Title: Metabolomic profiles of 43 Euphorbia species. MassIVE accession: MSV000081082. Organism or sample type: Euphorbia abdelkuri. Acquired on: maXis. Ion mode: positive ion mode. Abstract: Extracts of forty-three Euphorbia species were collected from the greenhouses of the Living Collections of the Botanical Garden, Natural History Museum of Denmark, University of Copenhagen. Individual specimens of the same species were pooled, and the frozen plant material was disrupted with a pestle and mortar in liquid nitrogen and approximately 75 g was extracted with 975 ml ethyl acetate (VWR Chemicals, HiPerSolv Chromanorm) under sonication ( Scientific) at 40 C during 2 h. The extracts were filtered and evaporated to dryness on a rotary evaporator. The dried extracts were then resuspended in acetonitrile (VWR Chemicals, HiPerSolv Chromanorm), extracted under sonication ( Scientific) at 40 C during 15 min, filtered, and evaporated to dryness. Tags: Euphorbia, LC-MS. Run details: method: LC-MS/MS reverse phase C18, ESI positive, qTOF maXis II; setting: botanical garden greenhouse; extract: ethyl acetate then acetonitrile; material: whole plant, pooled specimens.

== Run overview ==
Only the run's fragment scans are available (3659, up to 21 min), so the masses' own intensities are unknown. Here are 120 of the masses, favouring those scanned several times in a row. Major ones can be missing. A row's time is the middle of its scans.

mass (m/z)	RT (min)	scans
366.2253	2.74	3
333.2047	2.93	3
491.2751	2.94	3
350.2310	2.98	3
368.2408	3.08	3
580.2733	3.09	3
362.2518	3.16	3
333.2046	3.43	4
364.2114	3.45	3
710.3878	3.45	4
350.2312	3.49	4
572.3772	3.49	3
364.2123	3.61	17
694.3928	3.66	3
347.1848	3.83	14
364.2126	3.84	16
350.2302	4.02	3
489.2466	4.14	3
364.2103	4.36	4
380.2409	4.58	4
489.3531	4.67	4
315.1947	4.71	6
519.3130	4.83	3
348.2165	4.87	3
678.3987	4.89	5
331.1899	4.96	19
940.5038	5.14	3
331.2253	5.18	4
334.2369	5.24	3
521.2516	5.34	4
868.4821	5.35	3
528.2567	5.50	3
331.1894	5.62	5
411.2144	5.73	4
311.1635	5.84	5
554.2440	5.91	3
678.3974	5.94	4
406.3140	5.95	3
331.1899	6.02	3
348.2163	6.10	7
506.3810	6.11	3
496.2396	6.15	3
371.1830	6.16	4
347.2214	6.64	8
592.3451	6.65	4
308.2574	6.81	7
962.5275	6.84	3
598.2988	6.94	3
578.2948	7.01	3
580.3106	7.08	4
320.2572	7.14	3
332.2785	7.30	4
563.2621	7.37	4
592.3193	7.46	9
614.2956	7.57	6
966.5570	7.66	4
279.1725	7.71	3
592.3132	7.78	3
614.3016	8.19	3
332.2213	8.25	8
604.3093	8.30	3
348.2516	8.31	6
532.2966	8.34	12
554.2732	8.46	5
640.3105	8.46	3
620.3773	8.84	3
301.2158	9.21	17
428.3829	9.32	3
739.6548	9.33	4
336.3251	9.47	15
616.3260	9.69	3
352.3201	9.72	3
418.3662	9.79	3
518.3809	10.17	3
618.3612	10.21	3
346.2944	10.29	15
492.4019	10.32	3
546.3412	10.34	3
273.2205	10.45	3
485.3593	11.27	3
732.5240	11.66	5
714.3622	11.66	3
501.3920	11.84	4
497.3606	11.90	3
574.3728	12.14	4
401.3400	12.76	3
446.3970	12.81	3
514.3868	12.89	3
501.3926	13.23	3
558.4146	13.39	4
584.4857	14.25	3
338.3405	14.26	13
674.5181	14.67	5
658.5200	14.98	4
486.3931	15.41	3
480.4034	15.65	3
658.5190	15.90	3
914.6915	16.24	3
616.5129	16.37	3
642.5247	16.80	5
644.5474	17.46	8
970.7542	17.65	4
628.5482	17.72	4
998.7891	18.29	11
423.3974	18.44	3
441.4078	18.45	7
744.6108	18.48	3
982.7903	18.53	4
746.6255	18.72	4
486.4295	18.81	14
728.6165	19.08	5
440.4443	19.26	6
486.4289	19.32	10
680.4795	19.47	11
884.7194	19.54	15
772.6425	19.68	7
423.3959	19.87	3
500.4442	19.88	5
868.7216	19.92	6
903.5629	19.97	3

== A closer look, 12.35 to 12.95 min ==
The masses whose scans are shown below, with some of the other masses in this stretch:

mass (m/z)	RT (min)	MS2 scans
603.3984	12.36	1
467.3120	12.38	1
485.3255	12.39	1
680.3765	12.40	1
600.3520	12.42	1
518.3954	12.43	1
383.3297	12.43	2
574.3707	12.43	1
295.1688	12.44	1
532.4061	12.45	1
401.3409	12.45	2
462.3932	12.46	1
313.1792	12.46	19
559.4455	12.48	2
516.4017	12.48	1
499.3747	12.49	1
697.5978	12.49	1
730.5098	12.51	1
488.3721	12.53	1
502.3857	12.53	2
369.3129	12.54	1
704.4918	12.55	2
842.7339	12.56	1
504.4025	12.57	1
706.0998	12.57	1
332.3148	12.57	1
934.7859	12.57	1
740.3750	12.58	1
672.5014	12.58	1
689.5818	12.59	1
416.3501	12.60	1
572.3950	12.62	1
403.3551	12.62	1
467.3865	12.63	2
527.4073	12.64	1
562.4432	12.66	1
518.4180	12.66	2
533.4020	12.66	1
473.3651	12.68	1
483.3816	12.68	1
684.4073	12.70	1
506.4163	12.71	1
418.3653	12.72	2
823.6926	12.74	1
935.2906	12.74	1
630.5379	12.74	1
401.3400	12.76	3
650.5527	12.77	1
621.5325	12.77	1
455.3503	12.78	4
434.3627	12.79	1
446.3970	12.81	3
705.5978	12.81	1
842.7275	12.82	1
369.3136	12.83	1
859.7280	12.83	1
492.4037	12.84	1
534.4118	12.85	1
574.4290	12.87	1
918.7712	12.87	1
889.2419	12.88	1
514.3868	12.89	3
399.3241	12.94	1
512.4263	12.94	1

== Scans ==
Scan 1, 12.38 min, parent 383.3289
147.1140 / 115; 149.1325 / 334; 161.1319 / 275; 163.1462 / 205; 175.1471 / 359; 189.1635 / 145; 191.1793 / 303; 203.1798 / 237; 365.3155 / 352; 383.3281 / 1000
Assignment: The ion is C27H43O+. This scan alone may not settle the call.

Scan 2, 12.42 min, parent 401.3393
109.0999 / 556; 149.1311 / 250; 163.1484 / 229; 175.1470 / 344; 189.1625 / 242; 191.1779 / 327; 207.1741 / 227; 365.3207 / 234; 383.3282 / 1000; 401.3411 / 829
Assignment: Ion C27H45O2+, likely [M+H]+ of C27H44O2; structure open.
Ranked candidates for C27H44O2 [M+H]+: 10% CC1(C)C(O)CCC2(C)C1CCC1(C)C2CCC2C1(C)CCC1(C)CCC3OC321; 9% CC12CCC(=O)C1C1CCC3C4(C)CCC(O)C(C)(C)C4CCC3(C)C1(C)CC2; 81% not listed
Fragment ions: 109.0999: C8H13+; 175.1470: C13H19+; 189.1625: C14H21+; 383.3282: C27H43O+ loss of H2O; 401.3411: C27H45O2+ (precursor)

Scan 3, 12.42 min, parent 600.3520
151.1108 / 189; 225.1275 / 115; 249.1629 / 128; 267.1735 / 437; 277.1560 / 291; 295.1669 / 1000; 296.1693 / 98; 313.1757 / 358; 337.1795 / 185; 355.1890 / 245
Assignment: Ion C34H50NO8+, likely [M+NH4]+ of C34H46O8; structure open. Likely class: Prenol lipids.
Fragment ions: 151.1108: C10H15O+; 249.1629: C19H21+; 267.1735: C19H23O+; 277.1560: C20H21O+; 295.1669: C20H23O2+; 355.1890: C22H27O4+

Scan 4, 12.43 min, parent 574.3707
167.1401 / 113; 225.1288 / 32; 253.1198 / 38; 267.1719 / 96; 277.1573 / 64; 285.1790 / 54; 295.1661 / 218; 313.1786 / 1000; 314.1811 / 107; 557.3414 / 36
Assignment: Ion C33H52NO7+, likely [M+NH4]+ of C33H48O7; structure open.
Fragment ions: 267.1719: C19H23O+; 277.1573: C20H21O+; 295.1661: C20H23O2+; 313.1786: C20H25O3+

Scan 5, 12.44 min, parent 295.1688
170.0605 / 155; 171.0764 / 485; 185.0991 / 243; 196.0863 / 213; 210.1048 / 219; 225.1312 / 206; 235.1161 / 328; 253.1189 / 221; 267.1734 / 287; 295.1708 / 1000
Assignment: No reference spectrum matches. Formula: undetermined. Mass differences fit CO to 267.1734.

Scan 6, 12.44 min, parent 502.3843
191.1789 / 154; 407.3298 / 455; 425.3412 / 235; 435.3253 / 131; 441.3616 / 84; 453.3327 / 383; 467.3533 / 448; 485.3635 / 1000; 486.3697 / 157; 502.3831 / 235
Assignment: Ion C31H52NO4+, likely [M+NH4]+ of C31H48O4; structure open.

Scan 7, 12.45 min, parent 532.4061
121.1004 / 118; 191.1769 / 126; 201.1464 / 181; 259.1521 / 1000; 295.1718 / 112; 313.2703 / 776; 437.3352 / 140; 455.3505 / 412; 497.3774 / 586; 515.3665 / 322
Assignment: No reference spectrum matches. Formula: undetermined.

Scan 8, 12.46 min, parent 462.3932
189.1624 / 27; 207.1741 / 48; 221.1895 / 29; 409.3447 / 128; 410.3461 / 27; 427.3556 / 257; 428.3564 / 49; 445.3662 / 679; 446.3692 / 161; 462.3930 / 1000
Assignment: Ion C29H52NO3+, likely [M+NH4]+ of C29H48O3; structure open.
Fragment ions: 221.1895: C15H25O+; 409.3447: C29H45O+ loss of 2 H2O + NH3; 427.3556: C29H47O2+ loss of H2O + NH3; 445.3662: C29H49O3+ loss of NH3; 462.3930: C29H52NO3+ (precursor)

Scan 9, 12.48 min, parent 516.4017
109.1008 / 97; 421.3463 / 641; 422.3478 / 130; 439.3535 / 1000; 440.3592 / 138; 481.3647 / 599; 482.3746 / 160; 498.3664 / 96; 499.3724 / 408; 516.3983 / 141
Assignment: Ion C32H54NO4+, likely [M+NH4]+ of C32H50O4; structure open.
Fragment ions: 109.1008: C8H13+; 439.3535: C30H47O2+ loss of C2H7NO2; 481.3647: C32H49O3+ loss of H2O + NH3; 516.3983: C32H54NO4+ (precursor)

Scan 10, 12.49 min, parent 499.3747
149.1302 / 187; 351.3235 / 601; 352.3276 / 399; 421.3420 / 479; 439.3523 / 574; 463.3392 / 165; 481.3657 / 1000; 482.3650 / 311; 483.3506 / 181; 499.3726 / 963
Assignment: The ion is C32H51O4+.
Fragment ions: 351.3235: C23H43O2+ loss of C9H8O2; 421.3420: C30H45O+ loss of C2H6O3; 439.3523: C30H47O2+ loss of C2H4O2; 481.3657: C32H49O3+ loss of H2O; 499.3726: C32H51O4+ (precursor)

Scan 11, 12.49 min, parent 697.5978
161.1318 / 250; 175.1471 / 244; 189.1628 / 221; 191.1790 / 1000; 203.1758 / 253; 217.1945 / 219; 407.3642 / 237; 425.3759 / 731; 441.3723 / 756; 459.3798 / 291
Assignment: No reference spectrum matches. Formula: undetermined. Low-mass fragments fit 161.1318 C12H17+.

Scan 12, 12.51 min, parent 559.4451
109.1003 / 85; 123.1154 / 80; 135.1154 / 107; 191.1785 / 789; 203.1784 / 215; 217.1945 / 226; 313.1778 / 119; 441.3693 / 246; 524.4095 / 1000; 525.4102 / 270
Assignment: Ion C34H59N2O4+, likely [M+NH4]+ of C34H55NO4; structure open.
Fragment ions: 109.1003: C8H13+; 123.1154: C9H15+; 135.1154: C10H15+; 203.1784: C15H23+; 217.1945: C16H25+; 441.3693: C30H49O2+ loss of C4H10N2O2

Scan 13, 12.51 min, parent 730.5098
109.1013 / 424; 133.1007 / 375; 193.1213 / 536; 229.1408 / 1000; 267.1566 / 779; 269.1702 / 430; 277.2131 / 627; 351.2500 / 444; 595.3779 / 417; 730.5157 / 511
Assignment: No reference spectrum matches. Formula: undetermined. Low-mass fragments fit 133.1007 C10H13+.

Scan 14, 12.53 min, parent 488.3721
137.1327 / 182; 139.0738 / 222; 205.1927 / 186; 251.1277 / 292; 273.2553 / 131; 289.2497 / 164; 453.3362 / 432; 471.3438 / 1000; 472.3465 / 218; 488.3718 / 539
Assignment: The ion is C30H50NO4+.
Fragment ions: 139.0738: C8H11O2+; 205.1927: C15H25+; 251.1277: C17H17NO+•; 273.2553: C20H33+; 289.2497: C20H33O+ loss of C10H17NO3; 471.3438: C30H47O4+ loss of NH3; 488.3718: C30H50NO4+ (precursor)

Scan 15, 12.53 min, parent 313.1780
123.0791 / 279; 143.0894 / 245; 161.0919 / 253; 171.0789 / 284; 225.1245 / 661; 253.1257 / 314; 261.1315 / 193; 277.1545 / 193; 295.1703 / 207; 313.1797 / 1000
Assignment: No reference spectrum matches. Formula: undetermined.

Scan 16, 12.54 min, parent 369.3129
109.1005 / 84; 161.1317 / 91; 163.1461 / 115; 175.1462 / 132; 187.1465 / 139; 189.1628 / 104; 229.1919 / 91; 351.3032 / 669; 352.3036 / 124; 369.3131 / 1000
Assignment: The ion is C26H41O+.
Fragment ions: 109.1005: C8H13+; 161.1317: C12H17+; 163.1461: C12H19+; 175.1462: C13H19+ loss of C13H22O; 187.1465: C14H19+ loss of C12H22O; 189.1628: C14H21+ loss of C12H20O; 351.3032: C26H39+ loss of H2O; 369.3131: C26H41O+ (precursor)

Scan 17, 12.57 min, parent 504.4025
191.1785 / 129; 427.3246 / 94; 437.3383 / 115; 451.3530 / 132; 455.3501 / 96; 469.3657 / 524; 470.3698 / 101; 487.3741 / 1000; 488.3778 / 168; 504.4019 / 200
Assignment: Ion C31H54NO4+, likely [M+NH4]+ of C31H50O4; structure open.
Fragment ions: 437.3383: C30H45O2+; 451.3530: C31H47O2+ loss of 2 H2O + NH3; 455.3501: C30H47O3+; 469.3657: C31H49O3+ loss of H2O + NH3; 487.3741: C31H51O4+ loss of NH3; 504.4019: C31H54NO4+ (precursor)

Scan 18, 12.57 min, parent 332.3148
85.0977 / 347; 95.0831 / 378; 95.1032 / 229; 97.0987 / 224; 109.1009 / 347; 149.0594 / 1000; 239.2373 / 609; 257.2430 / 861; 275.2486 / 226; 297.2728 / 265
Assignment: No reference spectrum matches. Formula: undetermined. Low-mass fragments fit 109.1009 C8H13+.

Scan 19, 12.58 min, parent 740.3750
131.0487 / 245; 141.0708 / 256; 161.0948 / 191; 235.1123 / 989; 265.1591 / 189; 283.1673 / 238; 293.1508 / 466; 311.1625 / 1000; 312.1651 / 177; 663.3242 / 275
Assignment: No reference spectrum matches. Formula: undetermined.

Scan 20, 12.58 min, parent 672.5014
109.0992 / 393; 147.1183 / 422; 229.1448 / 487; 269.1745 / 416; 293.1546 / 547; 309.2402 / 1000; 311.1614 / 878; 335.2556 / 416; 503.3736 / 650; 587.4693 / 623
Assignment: Best ion formula, uncertain: C37H70NO9+.
Fragment ions: 229.1448: C15H19NO+•; 269.1745: C18H23NO+•; 309.2402: C19H33O3+; 311.1614: C20H23O3+; 335.2556: C21H35O3+

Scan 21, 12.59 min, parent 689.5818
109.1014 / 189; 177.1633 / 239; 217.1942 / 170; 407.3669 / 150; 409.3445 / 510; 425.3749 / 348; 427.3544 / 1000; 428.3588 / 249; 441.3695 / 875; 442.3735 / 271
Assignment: Best ion formula, uncertain: C47H77O3+.
Fragment ions: 109.1014: C8H13+; 177.1633: C13H21+; 217.1942: C16H25+; 409.3445: C29H45O+; 425.3749: C30H49O+; 427.3544: C29H47O2+; 441.3695: C30H49O2+

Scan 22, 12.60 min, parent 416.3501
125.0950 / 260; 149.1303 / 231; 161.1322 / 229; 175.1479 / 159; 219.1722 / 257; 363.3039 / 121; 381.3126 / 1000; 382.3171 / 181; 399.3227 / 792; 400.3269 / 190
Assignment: Ion C27H46NO2+, likely [M+NH4]+ of C27H42O2; structure open.
Fragment ions: 125.0950: C8H13O+; 161.1322: C12H17+; 175.1479: C13H19+; 219.1722: C15H23O+ loss of C12H23NO; 363.3039: C27H39+ loss of 2 H2O + NH3; 381.3126: C27H41O+ loss of H2O + NH3; 399.3227: C27H43O2+ loss of NH3

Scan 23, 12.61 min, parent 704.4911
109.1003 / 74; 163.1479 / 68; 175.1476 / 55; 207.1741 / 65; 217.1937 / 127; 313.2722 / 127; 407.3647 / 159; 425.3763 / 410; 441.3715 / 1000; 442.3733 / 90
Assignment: Ion C37H70NO11+, likely [M+NH4]+ of C37H66O11; structure open. Much of the strong signal is not assigned to this ion.

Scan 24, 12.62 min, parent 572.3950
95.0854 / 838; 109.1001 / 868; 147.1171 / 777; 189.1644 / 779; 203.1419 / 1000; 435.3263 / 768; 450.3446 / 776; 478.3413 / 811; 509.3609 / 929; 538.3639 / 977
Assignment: Best ion formula, uncertain: C31H58NO6S+.
Fragment ions: 95.0854: C7H11+; 109.1001: C8H13+; 203.1419: C14H19O+; 435.3263: C27H47O2S+ loss of C4H11NO4; 509.3609: C30H53O4S+ loss of CH5NO2; 538.3639: C31H54O5S+•

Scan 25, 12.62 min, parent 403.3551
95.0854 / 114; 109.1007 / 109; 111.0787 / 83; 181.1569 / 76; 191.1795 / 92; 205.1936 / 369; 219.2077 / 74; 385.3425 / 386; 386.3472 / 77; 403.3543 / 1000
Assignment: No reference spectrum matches. Tentative formulas, best first: C27H47O2+ 0.95. If C27H47O2+: assigned product ions: 385.3425 C27H45O+, 205.1936 C15H25+, 181.1569 C12H21O+, 109.1007 C8H13+, 95.0854 C7H11+.

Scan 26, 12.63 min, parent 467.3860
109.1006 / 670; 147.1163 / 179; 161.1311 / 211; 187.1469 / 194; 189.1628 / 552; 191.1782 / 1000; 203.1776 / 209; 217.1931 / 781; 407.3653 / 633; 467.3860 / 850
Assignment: The ion is C32H51O2+. Likely class: Prenol lipids.
Fragment ions: 109.1006: C8H13+; 147.1163: C11H15+; 161.1311: C12H17+; 187.1469: C14H19+; 189.1628: C14H21+; 203.1776: C15H23+; 217.1931: C16H25+; 407.3653: C30H47+ loss of C2H4O2; 467.3860: C32H51O2+ (precursor)

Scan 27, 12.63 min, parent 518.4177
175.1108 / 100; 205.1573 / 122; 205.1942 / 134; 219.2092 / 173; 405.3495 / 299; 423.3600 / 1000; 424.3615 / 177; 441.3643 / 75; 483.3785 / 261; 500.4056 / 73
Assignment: Ion C32H56NO4+, likely [M+NH4]+ of C32H52O4; structure open. Likely class: Prenol lipids.
Fragment ions: 175.1108: C12H15O+; 205.1573: C14H21O+; 205.1942: C15H25+; 219.2092: C16H27+; 405.3495: C30H45+; 423.3600: C30H47O+; 483.3785: C32H51O3+ loss of H2O + NH3; 500.4056: C32H54NO3+ loss of H2O

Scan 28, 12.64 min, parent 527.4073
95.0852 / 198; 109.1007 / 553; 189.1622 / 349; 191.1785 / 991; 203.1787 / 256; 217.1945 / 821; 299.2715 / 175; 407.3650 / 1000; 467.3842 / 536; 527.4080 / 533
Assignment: The ion is C34H55O4+. Likely class: Prenol lipids.
Fragment ions: 95.0852: C7H11+; 109.1007: C8H13+; 189.1622: C14H21+; 203.1787: C15H23+; 217.1945: C16H25+; 299.2715: C22H35+; 407.3650: C30H47+ loss of C4H8O4; 467.3842: C32H51O2+ loss of C2H4O2; 527.4080: C34H55O4+ (precursor)

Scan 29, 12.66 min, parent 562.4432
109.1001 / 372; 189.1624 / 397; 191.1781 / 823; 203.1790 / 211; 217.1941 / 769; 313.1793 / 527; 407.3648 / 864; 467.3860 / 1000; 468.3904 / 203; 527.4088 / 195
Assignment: Ion C34H60NO5+, likely [M+NH4]+ of C34H56O5; structure open. Likely class: Prenol lipids.
Fragment ions: 109.1001: C8H13+; 189.1624: C14H21+; 203.1790: C15H23+; 217.1941: C16H25+; 467.3860: C32H51O2+

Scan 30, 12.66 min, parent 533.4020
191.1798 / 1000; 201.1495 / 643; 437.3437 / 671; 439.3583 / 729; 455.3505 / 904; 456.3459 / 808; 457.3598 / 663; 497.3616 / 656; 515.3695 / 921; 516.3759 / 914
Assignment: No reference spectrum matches. Formula: undetermined. Mass differences fit NH3 to 516.3759.

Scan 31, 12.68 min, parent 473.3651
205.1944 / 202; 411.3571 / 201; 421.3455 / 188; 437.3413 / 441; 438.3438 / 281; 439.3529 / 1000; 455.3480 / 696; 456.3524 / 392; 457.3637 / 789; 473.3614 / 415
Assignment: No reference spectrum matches. Formula: undetermined.

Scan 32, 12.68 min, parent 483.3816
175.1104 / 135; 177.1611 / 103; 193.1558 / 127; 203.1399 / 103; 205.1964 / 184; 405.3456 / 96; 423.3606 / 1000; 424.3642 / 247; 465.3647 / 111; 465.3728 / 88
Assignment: Ion C32H51O3+, likely [M+H]+ of C32H50O3; structure open. Likely class: Prenol lipids. This scan alone may not settle the call.
Fragment ions: 175.1104: C12H15O+; 423.3606: C30H47O+ loss of C2H4O2

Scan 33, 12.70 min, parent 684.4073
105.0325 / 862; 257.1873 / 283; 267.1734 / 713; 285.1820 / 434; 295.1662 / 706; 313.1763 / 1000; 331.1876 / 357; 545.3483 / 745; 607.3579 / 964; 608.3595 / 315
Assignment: Best ion formula, uncertain: C39H58NO9+.
Fragment ions: 105.0325: C7H5O+; 257.1873: C18H25O+; 267.1734: C19H23O+; 285.1820: C19H25O2+; 295.1662: C20H23O2+; 313.1763: C20H25O3+; 331.1876: C20H27O4+; 545.3483: C35H47NO4+•; 607.3579: C37H51O7+ loss of C2H7NO2

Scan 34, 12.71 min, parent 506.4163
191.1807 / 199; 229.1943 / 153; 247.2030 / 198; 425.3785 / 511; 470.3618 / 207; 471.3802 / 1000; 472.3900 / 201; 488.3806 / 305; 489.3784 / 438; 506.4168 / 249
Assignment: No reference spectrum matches. Formula: undetermined. Mass differences fit H2O + NH3 to 471.3802.

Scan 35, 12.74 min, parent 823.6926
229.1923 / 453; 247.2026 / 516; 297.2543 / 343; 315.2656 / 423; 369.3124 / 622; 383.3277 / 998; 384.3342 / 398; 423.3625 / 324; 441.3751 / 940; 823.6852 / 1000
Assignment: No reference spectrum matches. Formula: undetermined.

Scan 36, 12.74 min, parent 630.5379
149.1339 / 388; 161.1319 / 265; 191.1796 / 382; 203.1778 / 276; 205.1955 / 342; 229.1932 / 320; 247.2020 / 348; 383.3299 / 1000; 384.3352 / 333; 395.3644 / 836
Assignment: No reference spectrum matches. Formula: undetermined. Low-mass fragments fit 161.1319 C12H17+.

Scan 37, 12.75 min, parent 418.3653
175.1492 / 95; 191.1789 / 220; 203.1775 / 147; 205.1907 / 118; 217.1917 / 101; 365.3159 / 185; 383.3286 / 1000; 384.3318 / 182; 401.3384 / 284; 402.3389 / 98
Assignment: Ion C27H48NO2+, likely [M+NH4]+ of C27H44O2; structure open.
Fragment ions: 203.1775: C15H23+; 383.3286: C27H43O+ loss of H2O + NH3; 401.3384: C27H45O2+ loss of NH3

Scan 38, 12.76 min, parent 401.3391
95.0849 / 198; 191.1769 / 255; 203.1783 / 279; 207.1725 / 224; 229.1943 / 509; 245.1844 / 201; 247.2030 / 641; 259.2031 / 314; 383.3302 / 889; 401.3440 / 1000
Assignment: Comes out with scan 37, and together they fit one molecule, C27H44O2, as [M+NH4]+ there and [M+H]+ here. From this scan alone: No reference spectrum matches. Formula: undetermined. Low-mass fragments fit 95.0849 C7H11+.

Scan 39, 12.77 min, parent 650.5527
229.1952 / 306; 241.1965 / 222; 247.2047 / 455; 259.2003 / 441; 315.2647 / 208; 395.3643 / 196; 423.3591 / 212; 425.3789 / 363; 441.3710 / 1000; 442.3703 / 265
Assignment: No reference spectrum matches. Formula: undetermined.

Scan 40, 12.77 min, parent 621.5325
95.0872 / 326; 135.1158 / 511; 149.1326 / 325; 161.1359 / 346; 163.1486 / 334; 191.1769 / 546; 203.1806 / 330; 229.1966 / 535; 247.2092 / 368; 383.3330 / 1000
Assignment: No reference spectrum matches. Formula: undetermined. Low-mass fragments fit 135.1158 C10H15+.

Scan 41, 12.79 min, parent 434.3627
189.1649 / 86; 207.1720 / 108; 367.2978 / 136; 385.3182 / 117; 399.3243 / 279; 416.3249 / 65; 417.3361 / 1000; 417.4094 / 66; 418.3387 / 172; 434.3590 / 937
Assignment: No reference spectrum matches. Formula: undetermined. Mass differences fit NH3 to 417.3361, H2O + NH3 to 399.3243.

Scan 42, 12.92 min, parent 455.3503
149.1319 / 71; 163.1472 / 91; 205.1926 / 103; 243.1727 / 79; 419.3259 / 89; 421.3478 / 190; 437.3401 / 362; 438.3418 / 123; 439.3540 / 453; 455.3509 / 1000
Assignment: The ion is C30H47O3+.

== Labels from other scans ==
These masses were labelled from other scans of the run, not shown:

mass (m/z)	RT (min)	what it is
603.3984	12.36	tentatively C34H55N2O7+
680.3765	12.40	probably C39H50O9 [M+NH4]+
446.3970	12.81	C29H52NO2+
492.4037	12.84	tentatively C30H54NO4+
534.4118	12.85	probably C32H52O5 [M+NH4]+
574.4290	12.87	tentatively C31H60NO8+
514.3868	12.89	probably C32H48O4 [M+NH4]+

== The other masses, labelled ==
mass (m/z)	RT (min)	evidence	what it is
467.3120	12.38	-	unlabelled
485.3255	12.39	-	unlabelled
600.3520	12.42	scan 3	probably C34H46O8 [M+NH4]+
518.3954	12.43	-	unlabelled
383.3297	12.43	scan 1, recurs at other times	probably C27H43O+ (perhaps background, or a peak's tail)
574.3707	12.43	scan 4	probably C33H48O7 [M+NH4]+
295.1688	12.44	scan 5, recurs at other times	unlabelled (perhaps background, or a peak's tail)
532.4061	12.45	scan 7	unlabelled
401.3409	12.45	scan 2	probably C27H44O2 [M+H]+
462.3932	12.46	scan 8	probably C29H48O3 [M+NH4]+
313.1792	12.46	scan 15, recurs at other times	unlabelled (perhaps background, or a peak's tail)
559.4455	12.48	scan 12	probably C34H55NO4 [M+NH4]+
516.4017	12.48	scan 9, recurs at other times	probably C32H50O4 [M+NH4]+ (perhaps background, or a peak's tail)
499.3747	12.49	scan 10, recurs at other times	C32H51O4+ (perhaps background, or a peak's tail)
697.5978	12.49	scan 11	unlabelled
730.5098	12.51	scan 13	unlabelled
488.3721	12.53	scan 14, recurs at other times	C30H50NO4+ (perhaps background, or a peak's tail)
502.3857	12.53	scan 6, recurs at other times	probably C31H48O4 [M+NH4]+ (perhaps background, or a peak's tail)
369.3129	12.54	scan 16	C26H41O+
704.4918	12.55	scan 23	probably C37H66O11 [M+NH4]+ (the spectrum may be mixed)
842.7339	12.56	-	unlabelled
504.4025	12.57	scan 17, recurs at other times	probably C31H50O4 [M+NH4]+ (perhaps background, or a peak's tail)
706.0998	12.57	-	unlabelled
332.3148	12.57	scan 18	unlabelled
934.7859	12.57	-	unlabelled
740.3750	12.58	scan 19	unlabelled
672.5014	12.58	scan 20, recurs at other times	tentatively C37H70NO9+ (perhaps background, or a peak's tail)
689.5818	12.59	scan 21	tentatively C47H77O3+
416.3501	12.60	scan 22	probably C27H42O2 [M+NH4]+
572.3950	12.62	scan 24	tentatively C31H58NO6S+
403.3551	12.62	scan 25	unlabelled
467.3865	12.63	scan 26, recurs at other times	C32H51O2+ (perhaps background, or a peak's tail)
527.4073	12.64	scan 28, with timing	probably [M+H-H2O]+ of the molecule that gives 562.4432 (C34H56O5)
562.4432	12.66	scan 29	probably C34H56O5 [M+NH4]+
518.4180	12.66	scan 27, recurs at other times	probably C32H52O4 [M+NH4]+ (perhaps background, or a peak's tail)
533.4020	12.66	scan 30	unlabelled
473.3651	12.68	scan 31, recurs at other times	unlabelled (perhaps background, or a peak's tail)
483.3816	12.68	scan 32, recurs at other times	probably C32H50O3 [M+H]+ (perhaps background, or a peak's tail)
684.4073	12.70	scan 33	tentatively C39H58NO9+
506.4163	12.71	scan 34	unlabelled
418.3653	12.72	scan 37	probably C27H44O2 [M+NH4]+
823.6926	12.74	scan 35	unlabelled
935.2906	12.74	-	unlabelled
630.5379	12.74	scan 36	unlabelled
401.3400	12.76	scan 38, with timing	probably [M+H]+ of the molecule that gives 418.3653 (C27H44O2)
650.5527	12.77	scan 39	unlabelled
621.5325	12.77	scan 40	unlabelled
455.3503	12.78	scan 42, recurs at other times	probably C30H47O3+ (perhaps background, or a peak's tail)
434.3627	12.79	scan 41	unlabelled
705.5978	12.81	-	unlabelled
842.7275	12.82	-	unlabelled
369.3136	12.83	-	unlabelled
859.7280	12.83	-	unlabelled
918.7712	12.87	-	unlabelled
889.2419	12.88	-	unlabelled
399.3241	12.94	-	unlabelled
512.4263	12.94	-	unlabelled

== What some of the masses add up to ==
- At 12.66 min, 2 masses probably come from one molecule, C34H56O5: 562.4432 [M+NH4]+ and 527.4073 [M+H-H2O]+.
- At 12.72 min, 2 masses probably come from one molecule, C27H44O2: 418.3653 [M+NH4]+ and 401.3400 [M+H]+.